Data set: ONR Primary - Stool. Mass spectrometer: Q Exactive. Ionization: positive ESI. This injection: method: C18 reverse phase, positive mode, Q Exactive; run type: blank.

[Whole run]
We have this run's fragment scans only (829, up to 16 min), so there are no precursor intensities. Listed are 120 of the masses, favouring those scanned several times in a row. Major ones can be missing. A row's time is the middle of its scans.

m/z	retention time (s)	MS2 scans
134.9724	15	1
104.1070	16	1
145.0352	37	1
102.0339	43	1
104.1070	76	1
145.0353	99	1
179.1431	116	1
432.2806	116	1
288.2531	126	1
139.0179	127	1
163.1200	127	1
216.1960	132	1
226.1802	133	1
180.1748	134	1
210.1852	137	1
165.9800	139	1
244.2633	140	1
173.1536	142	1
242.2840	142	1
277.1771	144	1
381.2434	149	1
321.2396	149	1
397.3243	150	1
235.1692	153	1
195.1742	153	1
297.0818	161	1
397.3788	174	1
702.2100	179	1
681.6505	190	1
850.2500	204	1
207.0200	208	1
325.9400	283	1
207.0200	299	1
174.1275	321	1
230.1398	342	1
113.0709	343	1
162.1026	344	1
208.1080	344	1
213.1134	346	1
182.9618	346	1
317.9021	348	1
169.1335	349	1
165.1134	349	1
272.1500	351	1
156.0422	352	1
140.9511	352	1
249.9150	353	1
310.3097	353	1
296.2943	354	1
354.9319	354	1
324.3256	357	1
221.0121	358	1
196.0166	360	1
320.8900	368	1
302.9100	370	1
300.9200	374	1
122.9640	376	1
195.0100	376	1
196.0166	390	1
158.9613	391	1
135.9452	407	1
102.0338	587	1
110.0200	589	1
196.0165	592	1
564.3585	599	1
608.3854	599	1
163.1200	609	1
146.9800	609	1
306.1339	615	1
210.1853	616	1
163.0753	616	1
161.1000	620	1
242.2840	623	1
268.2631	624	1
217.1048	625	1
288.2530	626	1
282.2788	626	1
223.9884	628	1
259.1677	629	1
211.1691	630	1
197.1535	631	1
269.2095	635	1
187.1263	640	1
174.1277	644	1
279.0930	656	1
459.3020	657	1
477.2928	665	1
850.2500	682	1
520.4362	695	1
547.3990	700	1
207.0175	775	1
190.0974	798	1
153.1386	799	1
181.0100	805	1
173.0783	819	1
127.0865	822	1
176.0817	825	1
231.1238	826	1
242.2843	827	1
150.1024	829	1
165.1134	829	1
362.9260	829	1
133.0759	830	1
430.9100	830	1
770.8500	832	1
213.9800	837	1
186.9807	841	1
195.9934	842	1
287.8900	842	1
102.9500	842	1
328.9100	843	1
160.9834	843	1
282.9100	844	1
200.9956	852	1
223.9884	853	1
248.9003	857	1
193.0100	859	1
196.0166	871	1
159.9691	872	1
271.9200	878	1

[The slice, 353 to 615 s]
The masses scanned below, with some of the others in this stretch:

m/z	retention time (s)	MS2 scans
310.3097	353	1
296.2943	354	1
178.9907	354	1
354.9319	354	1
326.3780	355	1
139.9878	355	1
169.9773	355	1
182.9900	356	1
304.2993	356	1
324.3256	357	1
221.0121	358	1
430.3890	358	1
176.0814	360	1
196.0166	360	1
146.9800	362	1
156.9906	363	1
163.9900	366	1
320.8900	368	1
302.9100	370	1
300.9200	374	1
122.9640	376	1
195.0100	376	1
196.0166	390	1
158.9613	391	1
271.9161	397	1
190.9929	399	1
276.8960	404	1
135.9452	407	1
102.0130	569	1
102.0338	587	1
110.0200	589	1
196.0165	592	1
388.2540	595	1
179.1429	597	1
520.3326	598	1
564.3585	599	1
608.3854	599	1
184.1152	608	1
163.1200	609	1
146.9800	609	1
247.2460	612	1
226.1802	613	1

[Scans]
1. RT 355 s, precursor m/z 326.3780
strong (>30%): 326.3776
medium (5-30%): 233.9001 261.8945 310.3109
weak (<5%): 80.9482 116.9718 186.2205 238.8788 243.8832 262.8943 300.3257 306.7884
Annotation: Best ion formula, uncertain: C22H48N+.

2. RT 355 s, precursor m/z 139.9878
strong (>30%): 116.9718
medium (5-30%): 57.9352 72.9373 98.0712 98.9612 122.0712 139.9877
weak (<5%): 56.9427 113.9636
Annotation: Reads as nickel adduct ion (NiC4H6N2+).

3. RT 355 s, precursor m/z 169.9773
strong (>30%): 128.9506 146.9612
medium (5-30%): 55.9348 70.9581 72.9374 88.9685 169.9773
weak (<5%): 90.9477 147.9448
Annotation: Reads as inorganic or metal-containing ion.

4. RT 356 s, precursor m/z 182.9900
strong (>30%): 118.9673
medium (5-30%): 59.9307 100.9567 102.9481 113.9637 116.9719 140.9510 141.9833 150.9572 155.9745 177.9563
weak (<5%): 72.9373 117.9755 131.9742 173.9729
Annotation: Reads as inorganic or metal-containing ion.

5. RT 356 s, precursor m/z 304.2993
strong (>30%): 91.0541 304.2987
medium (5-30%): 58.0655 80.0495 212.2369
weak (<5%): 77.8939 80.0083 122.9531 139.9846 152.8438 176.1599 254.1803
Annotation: [M]+ of C21H38N: Benzododecinium, CCCCCCCCCCCC[N+](C)(C)Cc1ccccc1, or an isomer much like it. Likely class: Benzene and substituted derivatives.
Possible structures for C21H38N [M]+ (probability):
  Benzododecinium, CCCCCCCCCCCC[N+](C)(C)Cc1ccccc1: 46%
  none of these: 54%
Assigned peaks:
  304.2987: C21H38N+ precursor
  212.2369: C14H30N+ (C7H8 lost)
  91.0541: C7H7+
  80.0495: C5H6N+
  58.0655: C3H8N+

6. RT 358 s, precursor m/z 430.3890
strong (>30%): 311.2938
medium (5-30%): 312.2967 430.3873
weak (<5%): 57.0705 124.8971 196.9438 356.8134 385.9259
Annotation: Candidate ion formulas, none certain: C25H52NO4+, score 0.76.

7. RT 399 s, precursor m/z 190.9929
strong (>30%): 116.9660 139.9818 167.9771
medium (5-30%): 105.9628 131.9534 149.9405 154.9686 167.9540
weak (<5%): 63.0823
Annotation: Reads as inorganic or metal-containing ion.

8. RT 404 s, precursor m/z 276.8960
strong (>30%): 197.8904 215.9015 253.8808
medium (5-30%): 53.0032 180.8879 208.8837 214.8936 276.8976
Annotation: Reads as inorganic or metal-containing ion.

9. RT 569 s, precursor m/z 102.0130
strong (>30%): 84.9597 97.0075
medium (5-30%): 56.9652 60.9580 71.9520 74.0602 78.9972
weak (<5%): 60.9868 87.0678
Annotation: Reads as inorganic or metal-containing ion.

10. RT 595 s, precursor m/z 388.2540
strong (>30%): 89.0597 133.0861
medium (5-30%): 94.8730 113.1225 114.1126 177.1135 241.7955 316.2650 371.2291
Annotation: [M+NH4]+ of C16H34O9: Octaethylene glycol, OCCOCCOCCOCCOCCOCCOCCOCCO, or an isomer much like it. Likely class: Organooxygen compounds.
Possible structures for C16H34O9 [M+NH4]+ (probability):
  Octaethylene glycol, OCCOCCOCCOCCOCCOCCOCCOCCO: 45%
  none of these: 55%
Assigned peaks:
  371.2291: C16H35O9+ (NH3 lost)
  133.0861: C6H13O3+
  89.0597: C4H9O2+

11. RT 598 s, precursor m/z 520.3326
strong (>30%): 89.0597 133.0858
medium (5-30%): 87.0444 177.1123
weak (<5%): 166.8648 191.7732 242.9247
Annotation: [M+NH4]+ of C22H46O12: undecaethylene glycol, OCCOCCOCCOCCOCCOCCOCCOCCOCCOCCOCCO, or an isomer much like it. Likely class: Organooxygen compounds.
Possible structures for C22H46O12 [M+NH4]+ (probability):
  undecaethylene glycol, OCCOCCOCCOCCOCCOCCOCCOCCOCCOCCOCCO: 48%
  none of these: 52%
Assigned peaks:
  177.1123: C8H17O4+
  133.0858: C6H13O3+
  89.0597: C4H9O2+
  87.0444: C4H7O2+

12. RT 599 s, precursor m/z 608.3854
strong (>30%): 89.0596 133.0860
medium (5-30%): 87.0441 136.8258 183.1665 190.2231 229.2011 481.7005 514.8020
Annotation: [M+NH4]+ of C26H54O14: HO-PEG13-OH, OCCOCCOCCOCCOCCOCCOCCOCCOCCOCCOCCOCCOCCO, or an isomer much like it. Likely class: Organooxygen compounds.
Possible structures for C26H54O14 [M+NH4]+ (probability):
  HO-PEG13-OH, OCCOCCOCCOCCOCCOCCOCCOCCOCCOCCOCCOCCOCCO: 47%
  none of these: 53%
Assigned peaks:
  133.0860: C6H13O3+
  89.0596: C4H9O2+
  87.0441: C4H7O2+

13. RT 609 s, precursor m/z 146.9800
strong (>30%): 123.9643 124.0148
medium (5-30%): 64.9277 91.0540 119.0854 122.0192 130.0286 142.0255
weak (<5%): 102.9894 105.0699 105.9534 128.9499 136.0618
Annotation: No confident match or formula.

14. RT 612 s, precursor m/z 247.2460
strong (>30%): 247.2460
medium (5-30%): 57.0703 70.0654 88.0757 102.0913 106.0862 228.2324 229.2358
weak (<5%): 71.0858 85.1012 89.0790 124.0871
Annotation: Best ion formula, uncertain: C14H32NO2+. What was isolated is the M+1 isotope of that ion.

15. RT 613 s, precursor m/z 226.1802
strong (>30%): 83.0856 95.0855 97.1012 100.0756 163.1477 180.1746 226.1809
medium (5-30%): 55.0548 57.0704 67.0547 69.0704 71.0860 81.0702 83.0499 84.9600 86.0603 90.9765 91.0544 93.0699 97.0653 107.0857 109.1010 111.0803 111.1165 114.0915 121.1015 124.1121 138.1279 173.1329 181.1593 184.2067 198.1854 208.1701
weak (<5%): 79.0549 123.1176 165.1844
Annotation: The ion is C13H24NO2+.
Assigned peaks:
  226.1809: C13H24NO2+ precursor
  208.1701: C13H22NO+ (H2O lost)
  198.1854: C12H24NO+ (CO lost)
  181.1593: C12H21O+ (CH3NO lost)
  180.1746: C12H22N+ (CH2O2 lost)
  173.1329: C13H17+ (2 H2O + NH3 lost)
  163.1477: C12H19+ (CH5NO2 lost)
  138.1279: C9H16N+ (C4H8O2 lost)
  124.1121: C8H14N+ (C5H10O2 lost)
  123.1176: C9H15+ (C4H9NO2 lost)
  121.1015: C9H13+ (C4H11NO2 lost)
  114.0915: C6H12NO+ (C7H12O lost)
  111.1165: C8H15+ (C5H9NO2 lost)
  111.0803: C7H11O+ (C6H13NO lost)
  109.1010: C8H13+ (C5H11NO2 lost)
  107.0857: C8H11+ (C5H13NO2 lost)
  100.0756: C5H10NO+ (C8H14O lost)
  97.1012: C7H13+ (C6H11NO2 lost)
  97.0653: C6H9O+ (C7H15NO lost)
  95.0855: C7H11+ (C6H13NO2 lost)
  93.0699: C7H9+ (C6H15NO2 lost)
  91.0544: C7H7+
  86.0603: C4H8NO+ (C9H16O lost)
  83.0856: C6H11+ (C7H13NO2 lost)
  83.0499: C5H7O+ (C8H17NO lost)
  81.0702: C6H9+ (C7H15NO2 lost)
  79.0549: C6H7+ (C7H17NO2 lost)
  71.0860: C5H11+ (C8H13NO2 lost)
  69.0704: C5H9+ (C8H15NO2 lost)
  67.0547: C5H7+ (C8H17NO2 lost)
  57.0704: C4H9+ (C9H15NO2 lost)
  55.0548: C4H7+ (C9H17NO2 lost)

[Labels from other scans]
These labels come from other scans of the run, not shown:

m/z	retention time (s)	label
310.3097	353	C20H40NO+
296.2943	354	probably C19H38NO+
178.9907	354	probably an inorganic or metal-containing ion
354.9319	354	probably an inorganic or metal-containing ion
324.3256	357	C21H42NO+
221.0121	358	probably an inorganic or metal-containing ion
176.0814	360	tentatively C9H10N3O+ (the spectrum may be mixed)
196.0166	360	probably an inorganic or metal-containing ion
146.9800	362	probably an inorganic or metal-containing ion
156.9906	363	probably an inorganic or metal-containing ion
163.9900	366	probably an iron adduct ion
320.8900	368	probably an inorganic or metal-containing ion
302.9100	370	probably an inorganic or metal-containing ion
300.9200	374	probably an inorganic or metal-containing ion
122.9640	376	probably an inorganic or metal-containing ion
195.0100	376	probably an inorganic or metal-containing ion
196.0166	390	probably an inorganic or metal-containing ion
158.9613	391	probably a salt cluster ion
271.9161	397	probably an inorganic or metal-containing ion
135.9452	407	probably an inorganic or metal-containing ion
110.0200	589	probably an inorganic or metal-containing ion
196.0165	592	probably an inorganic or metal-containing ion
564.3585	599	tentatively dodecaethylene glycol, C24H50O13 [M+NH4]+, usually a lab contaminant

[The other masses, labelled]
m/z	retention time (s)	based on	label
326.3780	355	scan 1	tentatively C22H48N+
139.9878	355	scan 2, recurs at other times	probably a nickel adduct ion (perhaps background, or a peak's tail)
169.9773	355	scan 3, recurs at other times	probably an inorganic or metal-containing ion (perhaps background, or a peak's tail)
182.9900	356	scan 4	probably an inorganic or metal-containing ion
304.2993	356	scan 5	Benzododecinium or an isomer, C21H38N [M]+, usually a lab contaminant
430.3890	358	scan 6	unknown
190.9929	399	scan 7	probably an inorganic or metal-containing ion
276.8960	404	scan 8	probably an inorganic or metal-containing ion
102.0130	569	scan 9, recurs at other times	probably an inorganic or metal-containing ion (perhaps background, or a peak's tail)
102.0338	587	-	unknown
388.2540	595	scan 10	Octaethylene glycol or an isomer, C16H34O9 [M+NH4]+, usually a lab contaminant
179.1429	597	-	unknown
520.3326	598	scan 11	undecaethylene glycol or an isomer, C22H46O12 [M+NH4]+, usually a lab contaminant
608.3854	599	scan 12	HO-PEG13-OH or an isomer, C26H54O14 [M+NH4]+, usually a lab contaminant
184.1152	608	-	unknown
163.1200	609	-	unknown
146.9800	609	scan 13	unknown
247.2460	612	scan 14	perhaps an isotope peak of C14H32NO2+
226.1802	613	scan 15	C13H24NO2+